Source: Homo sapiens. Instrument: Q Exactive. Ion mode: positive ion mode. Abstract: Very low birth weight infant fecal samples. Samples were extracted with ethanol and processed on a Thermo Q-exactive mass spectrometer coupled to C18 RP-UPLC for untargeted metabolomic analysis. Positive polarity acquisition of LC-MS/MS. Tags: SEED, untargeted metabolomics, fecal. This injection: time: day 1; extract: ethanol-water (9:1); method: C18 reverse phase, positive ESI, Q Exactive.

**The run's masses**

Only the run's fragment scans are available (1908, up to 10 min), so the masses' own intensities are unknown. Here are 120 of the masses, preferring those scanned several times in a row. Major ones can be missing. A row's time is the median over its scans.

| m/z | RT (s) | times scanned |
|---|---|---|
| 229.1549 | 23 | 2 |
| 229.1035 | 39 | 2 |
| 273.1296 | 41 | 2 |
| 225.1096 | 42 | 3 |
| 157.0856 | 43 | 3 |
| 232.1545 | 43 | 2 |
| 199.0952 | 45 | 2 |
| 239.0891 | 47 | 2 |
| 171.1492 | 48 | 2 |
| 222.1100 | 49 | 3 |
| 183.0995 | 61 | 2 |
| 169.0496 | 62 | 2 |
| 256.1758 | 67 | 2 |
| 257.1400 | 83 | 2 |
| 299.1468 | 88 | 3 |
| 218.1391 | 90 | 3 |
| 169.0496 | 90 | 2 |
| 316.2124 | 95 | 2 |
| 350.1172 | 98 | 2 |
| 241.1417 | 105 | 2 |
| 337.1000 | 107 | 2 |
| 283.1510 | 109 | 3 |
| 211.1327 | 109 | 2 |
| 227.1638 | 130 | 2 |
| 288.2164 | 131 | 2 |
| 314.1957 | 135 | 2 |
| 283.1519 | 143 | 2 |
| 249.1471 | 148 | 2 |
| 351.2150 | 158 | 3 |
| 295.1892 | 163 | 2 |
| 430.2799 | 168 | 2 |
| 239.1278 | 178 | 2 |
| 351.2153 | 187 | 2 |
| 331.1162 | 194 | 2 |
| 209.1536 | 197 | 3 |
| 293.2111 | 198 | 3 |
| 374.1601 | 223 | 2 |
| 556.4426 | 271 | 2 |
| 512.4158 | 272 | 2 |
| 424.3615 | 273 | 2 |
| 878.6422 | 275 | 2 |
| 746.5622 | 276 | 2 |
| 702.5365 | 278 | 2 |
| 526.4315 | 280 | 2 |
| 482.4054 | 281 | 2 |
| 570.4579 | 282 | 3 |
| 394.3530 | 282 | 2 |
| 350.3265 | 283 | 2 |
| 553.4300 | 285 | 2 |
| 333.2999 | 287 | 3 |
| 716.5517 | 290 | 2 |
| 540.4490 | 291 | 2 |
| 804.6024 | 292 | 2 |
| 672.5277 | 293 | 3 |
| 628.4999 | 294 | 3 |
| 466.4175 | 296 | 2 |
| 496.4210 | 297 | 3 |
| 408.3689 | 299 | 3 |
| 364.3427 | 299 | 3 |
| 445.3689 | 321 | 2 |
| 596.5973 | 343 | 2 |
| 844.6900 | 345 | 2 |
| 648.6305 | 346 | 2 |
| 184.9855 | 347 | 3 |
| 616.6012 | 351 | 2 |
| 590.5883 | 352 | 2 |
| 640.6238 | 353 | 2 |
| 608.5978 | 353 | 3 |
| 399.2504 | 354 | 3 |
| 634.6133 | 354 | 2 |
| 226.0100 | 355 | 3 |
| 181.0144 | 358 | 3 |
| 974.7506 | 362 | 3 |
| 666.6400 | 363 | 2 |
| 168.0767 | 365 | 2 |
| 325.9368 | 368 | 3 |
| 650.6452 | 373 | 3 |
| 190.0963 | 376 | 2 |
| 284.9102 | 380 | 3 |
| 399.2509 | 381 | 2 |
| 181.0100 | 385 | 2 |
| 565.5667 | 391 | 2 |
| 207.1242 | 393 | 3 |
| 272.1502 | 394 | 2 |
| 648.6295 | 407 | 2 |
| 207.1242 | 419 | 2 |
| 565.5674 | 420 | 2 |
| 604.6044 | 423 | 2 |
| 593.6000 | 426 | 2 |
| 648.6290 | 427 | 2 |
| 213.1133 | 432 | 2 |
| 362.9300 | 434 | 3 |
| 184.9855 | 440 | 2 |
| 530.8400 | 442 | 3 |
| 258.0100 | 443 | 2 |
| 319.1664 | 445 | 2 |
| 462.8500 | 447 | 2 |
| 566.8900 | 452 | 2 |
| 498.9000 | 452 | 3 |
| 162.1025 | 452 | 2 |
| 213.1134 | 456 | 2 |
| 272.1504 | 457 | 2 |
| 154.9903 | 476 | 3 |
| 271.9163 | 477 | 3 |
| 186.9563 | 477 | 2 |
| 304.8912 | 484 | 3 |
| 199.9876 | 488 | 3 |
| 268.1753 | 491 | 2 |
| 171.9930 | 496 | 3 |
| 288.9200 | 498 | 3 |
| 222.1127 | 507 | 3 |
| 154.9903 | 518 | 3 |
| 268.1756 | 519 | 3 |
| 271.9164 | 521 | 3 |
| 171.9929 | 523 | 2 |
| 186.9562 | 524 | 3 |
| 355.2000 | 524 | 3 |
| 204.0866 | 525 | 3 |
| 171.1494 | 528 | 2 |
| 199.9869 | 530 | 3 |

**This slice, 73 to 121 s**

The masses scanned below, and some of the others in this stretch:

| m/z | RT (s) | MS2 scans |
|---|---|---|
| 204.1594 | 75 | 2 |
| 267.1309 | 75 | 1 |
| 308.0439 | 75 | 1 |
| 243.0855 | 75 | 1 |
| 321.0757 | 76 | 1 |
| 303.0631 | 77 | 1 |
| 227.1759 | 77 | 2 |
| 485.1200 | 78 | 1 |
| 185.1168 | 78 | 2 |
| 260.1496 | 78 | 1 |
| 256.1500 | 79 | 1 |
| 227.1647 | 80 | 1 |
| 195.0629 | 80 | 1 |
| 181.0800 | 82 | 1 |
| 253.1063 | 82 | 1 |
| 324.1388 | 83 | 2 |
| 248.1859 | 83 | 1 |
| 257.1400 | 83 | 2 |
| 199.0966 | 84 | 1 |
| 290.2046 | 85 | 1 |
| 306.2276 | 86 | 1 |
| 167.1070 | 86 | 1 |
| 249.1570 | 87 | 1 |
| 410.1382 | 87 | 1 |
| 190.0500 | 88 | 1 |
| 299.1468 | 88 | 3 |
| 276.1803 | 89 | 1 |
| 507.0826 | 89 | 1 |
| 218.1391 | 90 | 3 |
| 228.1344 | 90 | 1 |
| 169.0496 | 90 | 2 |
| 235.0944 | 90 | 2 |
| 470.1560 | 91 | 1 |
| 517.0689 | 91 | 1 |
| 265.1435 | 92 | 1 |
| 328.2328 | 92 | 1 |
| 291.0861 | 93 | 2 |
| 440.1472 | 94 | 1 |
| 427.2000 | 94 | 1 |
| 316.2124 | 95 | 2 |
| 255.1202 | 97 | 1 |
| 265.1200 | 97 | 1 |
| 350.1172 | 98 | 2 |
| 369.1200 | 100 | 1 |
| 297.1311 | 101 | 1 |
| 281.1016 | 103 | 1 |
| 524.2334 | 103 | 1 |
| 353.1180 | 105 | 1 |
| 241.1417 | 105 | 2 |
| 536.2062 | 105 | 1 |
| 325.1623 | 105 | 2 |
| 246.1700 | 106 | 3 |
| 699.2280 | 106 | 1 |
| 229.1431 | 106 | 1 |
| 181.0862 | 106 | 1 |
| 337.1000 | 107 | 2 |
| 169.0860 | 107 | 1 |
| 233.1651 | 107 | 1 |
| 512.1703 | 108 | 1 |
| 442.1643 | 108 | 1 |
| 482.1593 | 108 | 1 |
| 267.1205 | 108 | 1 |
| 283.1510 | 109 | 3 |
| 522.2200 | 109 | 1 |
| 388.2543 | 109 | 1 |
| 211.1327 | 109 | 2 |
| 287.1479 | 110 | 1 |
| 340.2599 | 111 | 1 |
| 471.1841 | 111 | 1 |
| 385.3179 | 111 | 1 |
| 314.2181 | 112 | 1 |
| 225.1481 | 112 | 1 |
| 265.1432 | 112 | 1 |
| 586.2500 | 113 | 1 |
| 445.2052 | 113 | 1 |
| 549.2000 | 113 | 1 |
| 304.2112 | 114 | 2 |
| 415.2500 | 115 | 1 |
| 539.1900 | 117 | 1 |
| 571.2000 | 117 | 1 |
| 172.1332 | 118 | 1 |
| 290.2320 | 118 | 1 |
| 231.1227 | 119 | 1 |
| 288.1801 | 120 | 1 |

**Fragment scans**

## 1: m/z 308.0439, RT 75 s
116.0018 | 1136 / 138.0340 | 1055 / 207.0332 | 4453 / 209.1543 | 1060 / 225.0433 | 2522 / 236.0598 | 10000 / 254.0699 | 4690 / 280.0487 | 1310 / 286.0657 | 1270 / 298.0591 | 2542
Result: Neutral losses: CO to 280.0487.

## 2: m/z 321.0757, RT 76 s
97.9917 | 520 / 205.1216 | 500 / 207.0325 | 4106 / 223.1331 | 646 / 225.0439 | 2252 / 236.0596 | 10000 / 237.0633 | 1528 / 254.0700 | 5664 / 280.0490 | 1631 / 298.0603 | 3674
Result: Tentative composition C14H14ClN4O3+.
Annotated peaks: 207.0325 = C10H8ClN2O+; 225.0439 = C10H10ClN2O2+; 236.0596 = C11H11ClN3O+; 254.0700 = C11H13ClN3O2+; 280.0490 = C12H11ClN3O3+

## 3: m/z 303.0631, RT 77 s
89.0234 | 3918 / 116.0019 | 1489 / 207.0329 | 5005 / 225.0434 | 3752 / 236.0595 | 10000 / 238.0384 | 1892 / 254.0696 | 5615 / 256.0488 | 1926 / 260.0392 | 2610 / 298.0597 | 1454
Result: Fragments with one fitting formula: 89.0234 C3H5O3+.

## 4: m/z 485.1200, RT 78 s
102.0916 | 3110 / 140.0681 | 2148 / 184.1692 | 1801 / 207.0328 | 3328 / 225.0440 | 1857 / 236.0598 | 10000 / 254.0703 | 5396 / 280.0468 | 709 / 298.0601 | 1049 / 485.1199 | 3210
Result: Fragments with one fitting formula: 102.0916 C5H12NO+.

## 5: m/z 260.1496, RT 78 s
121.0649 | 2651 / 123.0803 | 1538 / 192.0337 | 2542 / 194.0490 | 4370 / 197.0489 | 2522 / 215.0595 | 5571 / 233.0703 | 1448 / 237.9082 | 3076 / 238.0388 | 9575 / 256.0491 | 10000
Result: Tentative composition C12H22NO5+. Much of the strong signal is not assigned to this ion.

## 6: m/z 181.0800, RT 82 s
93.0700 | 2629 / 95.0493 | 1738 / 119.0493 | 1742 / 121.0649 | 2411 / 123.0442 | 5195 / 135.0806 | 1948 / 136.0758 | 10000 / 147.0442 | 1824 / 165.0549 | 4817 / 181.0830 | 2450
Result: Fragments with one fitting formula: 93.0700 C7H9+.

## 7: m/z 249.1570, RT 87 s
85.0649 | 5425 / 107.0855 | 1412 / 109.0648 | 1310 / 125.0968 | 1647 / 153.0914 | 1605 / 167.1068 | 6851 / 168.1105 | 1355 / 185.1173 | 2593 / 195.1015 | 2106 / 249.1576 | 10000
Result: Likely formula C12H22N2O2 ([M+Na]+, ion C12H22N2NaO2+). Another ion of the same compound would help confirm this.
Annotated peaks: 85.0649 = C5H9O+; 107.0855 = C8H11+; 109.0648 = C7H9O+; 125.0968 = C8H13O+; 153.0914 = C9H13O2+; 167.1068 = C10H15O2+; 249.1576 = C12H22N2NaO2+ precursor

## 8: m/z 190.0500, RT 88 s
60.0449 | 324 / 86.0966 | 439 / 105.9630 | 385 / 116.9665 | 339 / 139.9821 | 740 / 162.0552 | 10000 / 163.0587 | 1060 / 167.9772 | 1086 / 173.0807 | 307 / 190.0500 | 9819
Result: Likely Kynurenic acid, O=C(O)c1cc(=O)c2ccccc2[nH]1 (C10H7NO3, [M+H]+).
Annotated peaks: 162.0552 = C9H8NO2+; 190.0500 = C10H8NO3+ precursor
Chance of each structure for C10H7NO3 [M+H]+: Kynurenic acid, O=C(O)c1cc(=O)c2ccccc2[nH]1 0.75; not listed 0.25

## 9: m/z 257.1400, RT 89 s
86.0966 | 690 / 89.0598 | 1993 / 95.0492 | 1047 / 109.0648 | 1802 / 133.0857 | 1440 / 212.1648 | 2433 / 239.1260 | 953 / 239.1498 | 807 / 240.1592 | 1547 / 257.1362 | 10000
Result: Fragments with one fitting formula: 89.0598 C4H9O2+, 86.0966 C5H12N+.

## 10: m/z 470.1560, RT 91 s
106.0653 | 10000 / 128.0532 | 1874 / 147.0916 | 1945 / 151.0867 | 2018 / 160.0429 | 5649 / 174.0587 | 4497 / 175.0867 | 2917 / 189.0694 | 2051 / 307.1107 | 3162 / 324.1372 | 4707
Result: Fragments with one fitting formula: 147.0916 C9H11N2+, 106.0653 C7H8N+.

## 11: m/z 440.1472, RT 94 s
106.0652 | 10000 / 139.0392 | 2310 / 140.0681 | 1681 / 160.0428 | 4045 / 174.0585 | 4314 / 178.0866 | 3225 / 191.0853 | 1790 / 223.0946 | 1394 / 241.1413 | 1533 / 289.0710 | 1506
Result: Likely formula C19H25N3O7S ([M+H]+, ion C19H26N3O7S+).
Annotated peaks: 106.0652 = C7H8N+; 139.0392 = C7H7O3+; 160.0428 = C6H10NO2S+; 174.0585 = C7H12NO2S+; 178.0866 = C10H12NO2+; 223.0946 = C10H13N3O3+•; 241.1413 = C11H19N3O3+•; 289.0710 = C15H13O6+
Chance of each structure for C19H25N3O7S [M+H]+: CC(O)C(=O)NC(C(=O)NC(C(=O)O)C1NC(C(=O)O)C(C)(C)S1)c1ccccc1 (in silico) 0.11; not listed 0.89

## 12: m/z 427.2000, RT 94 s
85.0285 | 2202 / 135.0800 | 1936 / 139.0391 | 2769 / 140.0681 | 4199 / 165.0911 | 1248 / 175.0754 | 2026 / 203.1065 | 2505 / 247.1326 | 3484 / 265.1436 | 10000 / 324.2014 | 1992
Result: Fragments with one fitting formula: 85.0285 C4H5O2+.

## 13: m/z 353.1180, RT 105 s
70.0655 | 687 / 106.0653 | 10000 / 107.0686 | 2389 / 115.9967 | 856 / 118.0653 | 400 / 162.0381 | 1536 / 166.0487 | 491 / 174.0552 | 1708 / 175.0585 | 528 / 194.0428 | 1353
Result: Fragments with one fitting formula: 106.0653 C7H8N+, 70.0655 C4H8N+.

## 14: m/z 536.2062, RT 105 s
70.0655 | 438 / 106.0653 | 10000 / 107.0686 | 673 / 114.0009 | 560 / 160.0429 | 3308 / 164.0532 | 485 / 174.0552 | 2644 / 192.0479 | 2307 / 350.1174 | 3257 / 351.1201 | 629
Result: Likely formula C25H33N3O8S ([M+H]+, ion C25H34N3O8S+).
Annotated peaks: 70.0655 = C4H8N+; 106.0653 = C7H8N+; 114.0009 = C4H4NOS+; 160.0429 = C6H10NO2S+; 164.0532 = C9H10NS+; 174.0552 = C10H8NO2+; 192.0479 = C10H10NOS+; 350.1174 = C16H20N3O4S+

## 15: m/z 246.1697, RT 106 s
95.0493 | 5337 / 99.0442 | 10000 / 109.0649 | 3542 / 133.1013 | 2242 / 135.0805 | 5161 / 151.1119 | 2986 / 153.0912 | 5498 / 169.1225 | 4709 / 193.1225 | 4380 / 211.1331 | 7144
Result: The ion is C12H24NO4+.
Annotated peaks: 95.0493 = C6H7O+; 99.0442 = C5H7O2+; 109.0649 = C7H9O+; 133.1013 = C10H13+; 135.0805 = C9H11O+; 151.1119 = C10H15O+; 153.0912 = C9H13O2+; 169.1225 = C10H17O2+; 193.1225 = C12H17O2+; 211.1331 = C12H19O3+

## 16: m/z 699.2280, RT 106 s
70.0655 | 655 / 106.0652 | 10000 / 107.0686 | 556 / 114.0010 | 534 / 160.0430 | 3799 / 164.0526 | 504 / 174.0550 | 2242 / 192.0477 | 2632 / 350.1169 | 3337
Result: The ion is C32H39N6O8S2+. Class: Lactams.
Annotated peaks: 70.0655 = C4H8N+; 106.0652 = C7H8N+; 114.0010 = C4H4NOS+; 160.0430 = C6H10NO2S+; 164.0526 = C9H10NS+; 174.0550 = C10H8NO2+; 192.0477 = C10H10NOS+

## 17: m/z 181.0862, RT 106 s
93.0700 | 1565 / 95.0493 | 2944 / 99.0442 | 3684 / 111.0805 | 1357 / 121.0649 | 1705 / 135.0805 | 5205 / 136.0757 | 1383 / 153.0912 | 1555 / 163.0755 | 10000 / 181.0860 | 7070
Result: The ion is C10H13O3+.
Annotated peaks: 93.0700 = C7H9+; 95.0493 = C6H7O+; 99.0442 = C5H7O2+; 111.0805 = C7H11O+; 121.0649 = C8H9O+; 135.0805 = C9H11O+; 153.0912 = C9H13O2+; 163.0755 = C10H11O2+; 181.0860 = C10H13O3+ precursor

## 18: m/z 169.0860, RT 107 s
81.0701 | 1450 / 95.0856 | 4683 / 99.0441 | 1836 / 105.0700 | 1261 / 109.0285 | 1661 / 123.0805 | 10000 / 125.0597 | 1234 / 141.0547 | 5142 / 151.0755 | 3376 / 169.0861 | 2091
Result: The ion is C9H13O3+.
Annotated peaks: 81.0701 = C6H9+; 95.0856 = C7H11+; 99.0441 = C5H7O2+; 105.0700 = C8H9+; 109.0285 = C6H5O2+; 123.0805 = C8H11O+; 125.0597 = C7H9O2+; 141.0547 = C7H9O3+; 151.0755 = C9H11O2+; 169.0861 = C9H13O3+ precursor

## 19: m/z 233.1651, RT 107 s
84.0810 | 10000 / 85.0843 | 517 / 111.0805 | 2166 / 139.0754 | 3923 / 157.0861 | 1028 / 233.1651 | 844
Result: Likely formula C14H20N2O ([M+H]+, ion C14H21N2O+).
Annotated peaks: 84.0810 = C5H10N+; 111.0805 = C7H11O+; 233.1651 = C14H21N2O+ precursor
Chance of each structure for C14H20N2O [M+H]+: Cc1cccc(C)c1NC(=O)C1CCCCN1 0.38; CCC(=O)N(c1ccccc1)C1CCNCC1 0.18; Pyrrocaine, Cc1cccc(C)c1NC(=O)CN1CCCC1 0.11; not listed 0.33

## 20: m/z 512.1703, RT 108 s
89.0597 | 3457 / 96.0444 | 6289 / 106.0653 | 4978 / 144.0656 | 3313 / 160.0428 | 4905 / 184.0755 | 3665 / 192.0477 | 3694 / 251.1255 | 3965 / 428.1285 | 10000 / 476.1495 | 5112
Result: Neutral losses: 2 H2O to 476.1495. Fragments with one fitting formula: 144.0656 C6H10NO3+, 106.0653 C7H8N+, 89.0597 C4H9O2+.

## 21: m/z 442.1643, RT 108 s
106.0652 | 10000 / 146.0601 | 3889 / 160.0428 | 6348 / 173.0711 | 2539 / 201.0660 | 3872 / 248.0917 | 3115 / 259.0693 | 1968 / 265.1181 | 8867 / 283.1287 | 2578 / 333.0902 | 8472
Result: Likely formula C19H27N3O7S ([M+H]+, ion C19H28N3O7S+).
Annotated peaks: 106.0652 = C7H8N+; 146.0601 = C9H8NO+; 160.0428 = C6H10NO2S+; 173.0711 = C10H9N2O+; 201.0660 = C11H9N2O2+; 248.0917 = C13H14NO4+; 259.0693 = C10H13NO7+•; 265.1181 = C13H17N2O4+; 283.1287 = C13H19N2O5+; 333.0902 = C16H17N2O4S+
Chance of each structure for C19H27N3O7S [M+H]+: CC1(C)SC(C(NC(=O)C(N)c2ccccc2)C(=O)OCC(O)CO)NC1C(=O)O (in silico) 0.17; CC1(C)SC(C(NC(=O)C(N)c2ccccc2)C(=O)O)NC1C(=O)OCC(O)CO (in silico) 0.03; not listed 0.80

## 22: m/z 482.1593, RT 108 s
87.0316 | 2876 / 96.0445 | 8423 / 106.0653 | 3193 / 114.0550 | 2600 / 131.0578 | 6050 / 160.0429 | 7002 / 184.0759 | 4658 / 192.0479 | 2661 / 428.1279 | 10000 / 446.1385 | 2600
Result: Neutral losses: 2 H2O to 446.1385, 3 H2O to 428.1279. Fragments with one fitting formula: 114.0550 C5H8NO2+, 106.0653 C7H8N+. Ranked ion formulas (unconfirmed): C21H28N3O8S+ 0.21.

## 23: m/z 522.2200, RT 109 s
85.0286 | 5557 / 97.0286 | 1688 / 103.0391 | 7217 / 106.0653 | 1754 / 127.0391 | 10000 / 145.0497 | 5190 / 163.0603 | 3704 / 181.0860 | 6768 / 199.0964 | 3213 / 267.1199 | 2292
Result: Likely formula C22H32O13 ([M+NH4]+, ion C22H36NO13+).
Annotated peaks: 85.0286 = C4H5O2+; 97.0286 = C5H5O2+; 103.0391 = C4H7O3+; 127.0391 = C6H7O3+; 145.0497 = C6H9O4+; 163.0603 = C6H11O5+; 181.0860 = C10H13O3+; 199.0964 = C10H15O4+

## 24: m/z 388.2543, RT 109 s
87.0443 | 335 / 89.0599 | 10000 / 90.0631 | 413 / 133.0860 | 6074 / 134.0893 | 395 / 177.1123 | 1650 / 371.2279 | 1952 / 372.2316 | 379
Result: [M+NH4]+ of C16H34O9: Octaethylene glycol, OCCOCCOCCOCCOCCOCCOCCOCCO.
Annotated peaks: 89.0599 = C4H9O2+ (piece *CCOCCO); 133.0860 = C6H13O3+ (piece *CCOCCOCCO); 177.1123 = C8H17O4+ (piece *CCOCCOCCOCCO); 371.2279 = C16H35O9+
Chance of each structure for C16H34O9 [M+NH4]+: Octaethylene glycol, OCCOCCOCCOCCOCCOCCOCCOCCO 0.90; not listed 0.10

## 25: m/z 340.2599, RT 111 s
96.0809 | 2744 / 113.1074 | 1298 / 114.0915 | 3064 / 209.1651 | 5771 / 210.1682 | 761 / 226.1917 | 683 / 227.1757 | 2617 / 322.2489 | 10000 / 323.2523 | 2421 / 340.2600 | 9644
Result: The ion is C18H34N3O3+.
Annotated peaks: 96.0809 = C6H10N+; 113.1074 = C6H13N2+; 114.0915 = C6H12NO+; 209.1651 = C12H21N2O+; 226.1917 = C12H24N3O+; 227.1757 = C12H23N2O2+; 322.2489 = C18H32N3O2+; 340.2600 = C18H34N3O3+ precursor

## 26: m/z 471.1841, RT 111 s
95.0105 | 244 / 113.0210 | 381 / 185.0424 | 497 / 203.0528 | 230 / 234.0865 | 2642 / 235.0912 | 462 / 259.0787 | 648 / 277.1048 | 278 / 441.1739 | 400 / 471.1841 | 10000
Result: Likely formula C20H32O11 ([M+Na]+, ion C20H32NaO11+).
Annotated peaks: 95.0105 = C3H4NaO2+; 113.0210 = C3H6NaO3+; 185.0424 = C6H10NaO5+; 203.0528 = C6H12NaO6+; 234.0865 = C11H15NaO4+•; 259.0787 = C9H16NaO7+; 277.1048 = C13H18NaO5+; 441.1739 = C19H30NaO10+; 471.1841 = C20H32NaO11+ precursor
Chance of each structure for C20H32O11 [M+Na]+: COc1cc(CCCO)cc(OC)c1OC(CO)COC1OC(CO)C(O)C(O)C1O (in silico) 0.19; COc1cc(OC(CO)COC2OC(CO)C(O)C(O)C2O)c(OC)cc1CCCO 0.13; not listed 0.68

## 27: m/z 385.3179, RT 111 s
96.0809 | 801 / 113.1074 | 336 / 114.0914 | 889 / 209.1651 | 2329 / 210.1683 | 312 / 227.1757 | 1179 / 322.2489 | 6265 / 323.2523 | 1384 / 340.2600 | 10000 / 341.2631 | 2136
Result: Neutral losses: C2H7N to 340.2600. Fragments with one fitting formula: 96.0809 C6H10N+. Ranked ion formulas (unconfirmed): C20H41N4O3+ 0.43.

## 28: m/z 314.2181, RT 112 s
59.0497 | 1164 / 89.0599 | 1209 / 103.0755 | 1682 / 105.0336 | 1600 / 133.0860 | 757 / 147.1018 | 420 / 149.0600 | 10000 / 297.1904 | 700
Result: Likely hexaethylene glycol monomethyl ether, COCCOCCOCCOCCOCCOCCO (C13H28O7, [M+NH4]+).
Annotated peaks: 59.0497 = C3H7O+; 89.0599 = C4H9O2+; 103.0755 = C5H11O2+ (piece *CCOCCOC); 105.0336 = C7H5O+; 133.0860 = C6H13O3+; 147.1018 = C7H15O3+ (piece *CCOCCOCCOC); 149.0600 = C9H9O2+; 297.1904 = C13H29O7+
Chance of each structure for C13H28O7 [M+NH4]+: hexaethylene glycol monomethyl ether, COCCOCCOCCOCCOCCOCCO 0.72; not listed 0.28

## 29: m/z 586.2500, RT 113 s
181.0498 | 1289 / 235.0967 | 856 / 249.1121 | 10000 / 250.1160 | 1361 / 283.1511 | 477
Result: Likely formula C27H36O13 ([M+NH4]+, ion C27H40NO13+).
Annotated peaks: 181.0498 = C9H9O4+; 235.0967 = C13H15O4+; 249.1121 = C14H17O4+

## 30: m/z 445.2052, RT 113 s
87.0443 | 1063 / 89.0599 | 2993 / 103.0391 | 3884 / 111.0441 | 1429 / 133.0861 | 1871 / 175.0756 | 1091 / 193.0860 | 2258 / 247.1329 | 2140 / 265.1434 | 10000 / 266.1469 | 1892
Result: Level 3: C21H32O10 | [M+H]+ | CC(C=CC1(O)C2(C)COC1(C)CC(OC1OC(CO)C(O)C(O)C1O)C2)=CC(=O)O or isomer.
Annotated peaks: 111.0441 = C6H7O2+; 175.0756 = C11H11O2+; 193.0860 = C11H13O3+; 247.1329 = C15H19O3+; 265.1434 = C15H21O4+

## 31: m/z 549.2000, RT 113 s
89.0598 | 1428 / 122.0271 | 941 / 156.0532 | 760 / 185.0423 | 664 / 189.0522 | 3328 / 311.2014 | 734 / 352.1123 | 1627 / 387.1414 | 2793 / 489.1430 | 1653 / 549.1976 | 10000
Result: Fragments with one fitting formula: 89.0598 C4H9O2+.

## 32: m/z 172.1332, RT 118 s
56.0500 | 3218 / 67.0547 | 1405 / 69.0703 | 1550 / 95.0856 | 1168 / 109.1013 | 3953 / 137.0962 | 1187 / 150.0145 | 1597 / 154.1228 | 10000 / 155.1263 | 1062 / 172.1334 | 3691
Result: The ion is C9H18NO2+.
Annotated peaks: 56.0500 = C3H6N+; 67.0547 = C5H7+; 69.0703 = C5H9+; 95.0856 = C7H11+; 109.1013 = C8H13+; 137.0962 = C9H13O+; 154.1228 = C9H16NO+; 172.1334 = C9H18NO2+ precursor

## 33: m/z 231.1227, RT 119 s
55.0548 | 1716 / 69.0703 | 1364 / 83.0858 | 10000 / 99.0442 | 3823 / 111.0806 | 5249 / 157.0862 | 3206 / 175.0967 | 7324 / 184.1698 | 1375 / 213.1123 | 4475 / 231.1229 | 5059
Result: Level 3: related to the [M+H]+ ion of Suberyl glycine, O=C(O)CCCCCCC(=O)NCC(=O)O, with +CH -N (-0.9952 Da). So [M+H]+ of C11H18O5. The scaffold is a hypothesis.
Annotated peaks: 55.0548 = C4H7+; 69.0703 = C5H9+; 83.0858 = C6H11+; 111.0806 = C7H11O+; 157.0862 = C8H13O3+; 175.0967 = C8H15O4+; 213.1123 = C11H17O4+; 231.1229 = C11H19O5+ precursor

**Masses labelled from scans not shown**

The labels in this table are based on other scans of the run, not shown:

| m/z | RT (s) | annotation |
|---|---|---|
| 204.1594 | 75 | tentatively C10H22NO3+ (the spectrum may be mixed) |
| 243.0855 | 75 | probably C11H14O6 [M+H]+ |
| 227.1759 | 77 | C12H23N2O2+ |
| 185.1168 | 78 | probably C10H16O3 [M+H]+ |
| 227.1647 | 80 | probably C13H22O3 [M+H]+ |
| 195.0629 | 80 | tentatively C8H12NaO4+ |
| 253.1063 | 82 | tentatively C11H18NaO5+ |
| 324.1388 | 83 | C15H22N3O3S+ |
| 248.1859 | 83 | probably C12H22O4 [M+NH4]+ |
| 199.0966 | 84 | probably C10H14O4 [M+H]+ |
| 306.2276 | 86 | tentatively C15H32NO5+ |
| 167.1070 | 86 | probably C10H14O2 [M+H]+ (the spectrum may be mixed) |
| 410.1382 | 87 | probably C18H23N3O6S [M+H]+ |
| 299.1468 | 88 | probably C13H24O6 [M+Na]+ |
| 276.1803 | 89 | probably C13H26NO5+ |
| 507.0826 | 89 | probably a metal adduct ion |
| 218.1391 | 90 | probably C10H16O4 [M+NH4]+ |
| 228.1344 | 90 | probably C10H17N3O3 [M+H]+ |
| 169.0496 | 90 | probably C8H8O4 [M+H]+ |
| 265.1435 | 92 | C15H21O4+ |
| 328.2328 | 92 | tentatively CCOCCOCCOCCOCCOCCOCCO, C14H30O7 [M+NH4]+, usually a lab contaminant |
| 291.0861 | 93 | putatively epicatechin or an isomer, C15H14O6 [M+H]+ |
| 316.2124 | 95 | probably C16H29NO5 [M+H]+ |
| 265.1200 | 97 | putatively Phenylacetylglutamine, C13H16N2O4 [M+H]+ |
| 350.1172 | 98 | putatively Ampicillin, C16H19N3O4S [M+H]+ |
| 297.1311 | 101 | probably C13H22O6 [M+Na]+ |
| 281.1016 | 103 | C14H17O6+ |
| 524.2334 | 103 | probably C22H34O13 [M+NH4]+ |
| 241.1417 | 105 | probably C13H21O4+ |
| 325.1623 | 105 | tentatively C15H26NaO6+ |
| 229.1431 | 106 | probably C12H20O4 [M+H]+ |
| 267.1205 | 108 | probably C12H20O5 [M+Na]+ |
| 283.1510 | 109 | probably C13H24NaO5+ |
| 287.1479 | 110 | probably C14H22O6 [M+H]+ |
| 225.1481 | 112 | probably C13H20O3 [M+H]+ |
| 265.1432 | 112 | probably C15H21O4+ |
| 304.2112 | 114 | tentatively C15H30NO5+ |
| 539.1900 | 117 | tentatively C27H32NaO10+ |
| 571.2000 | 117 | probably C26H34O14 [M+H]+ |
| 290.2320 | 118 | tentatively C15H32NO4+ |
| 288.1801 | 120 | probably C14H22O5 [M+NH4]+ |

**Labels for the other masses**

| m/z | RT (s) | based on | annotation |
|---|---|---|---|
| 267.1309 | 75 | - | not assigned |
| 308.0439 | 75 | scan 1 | not assigned |
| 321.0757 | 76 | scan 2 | tentatively C14H14ClN4O3+ |
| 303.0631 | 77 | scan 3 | not assigned |
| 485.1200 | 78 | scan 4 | not assigned |
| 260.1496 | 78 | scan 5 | tentatively C12H22NO5+ (the spectrum may be mixed) |
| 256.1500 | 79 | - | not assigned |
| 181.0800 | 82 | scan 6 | not assigned |
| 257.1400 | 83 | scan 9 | not assigned |
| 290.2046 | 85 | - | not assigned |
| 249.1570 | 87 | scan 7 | probably C12H22N2O2 [M+Na]+ |
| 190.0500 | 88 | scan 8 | likely Kynurenic acid, C10H7NO3 [M+H]+ |
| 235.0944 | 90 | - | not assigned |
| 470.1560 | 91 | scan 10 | not assigned |
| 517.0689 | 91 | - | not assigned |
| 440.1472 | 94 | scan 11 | probably C19H25N3O7S [M+H]+ |
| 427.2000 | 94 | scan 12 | not assigned |
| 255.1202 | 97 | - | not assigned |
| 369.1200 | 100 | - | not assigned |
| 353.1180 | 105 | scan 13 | not assigned |
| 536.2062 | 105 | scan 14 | probably C25H33N3O8S [M+H]+ |
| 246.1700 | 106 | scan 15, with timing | probably [M+NH4]+ of the molecule that gives 229.1431 (C12H20O4) |
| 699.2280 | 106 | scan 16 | C32H39N6O8S2+ |
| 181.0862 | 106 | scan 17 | C10H13O3+ |
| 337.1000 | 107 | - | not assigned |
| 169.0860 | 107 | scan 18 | C9H13O3+ |
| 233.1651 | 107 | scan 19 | probably C14H20N2O [M+H]+ |
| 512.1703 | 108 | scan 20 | not assigned |
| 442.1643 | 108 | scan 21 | probably C19H27N3O7S [M+H]+ |
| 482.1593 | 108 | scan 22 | not assigned |
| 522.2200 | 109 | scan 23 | probably C22H32O13 [M+NH4]+ |
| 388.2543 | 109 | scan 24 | Octaethylene glycol, C16H34O9 [M+NH4]+, usually a lab contaminant |
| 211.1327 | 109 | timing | probably [M+H-H2O]+ of the molecule that gives 229.1431 (C12H20O4) |
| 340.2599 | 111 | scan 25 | C18H34N3O3+ |
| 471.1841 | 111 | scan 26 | probably C20H32O11 [M+Na]+ |
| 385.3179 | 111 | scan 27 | not assigned |
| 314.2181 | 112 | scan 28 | likely hexaethylene glycol monomethyl ether, C13H28O7 [M+NH4]+, usually a lab contaminant |
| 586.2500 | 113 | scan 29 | probably C27H36O13 [M+NH4]+ |
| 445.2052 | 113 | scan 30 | tentatively CC(C=CC1(O)C2(C)COC1(C)CC(OC1OC(CO)C(O)C(O)C1O)C2)=CC(=O)O or an isomer, C21H32O10 [M+H]+ |
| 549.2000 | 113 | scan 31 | not assigned |
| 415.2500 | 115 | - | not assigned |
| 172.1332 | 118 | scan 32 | C9H18NO2+ |
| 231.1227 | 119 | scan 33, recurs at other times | probably C11H18O5 [M+H]+ (perhaps background, or a peak's tail) |

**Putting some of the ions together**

- At 106 s, 3 masses probably come from one molecule, C12H20O4: 229.1431 [M+H]+, 246.1700 [M+NH4]+ and 211.1327 [M+H-H2O]+.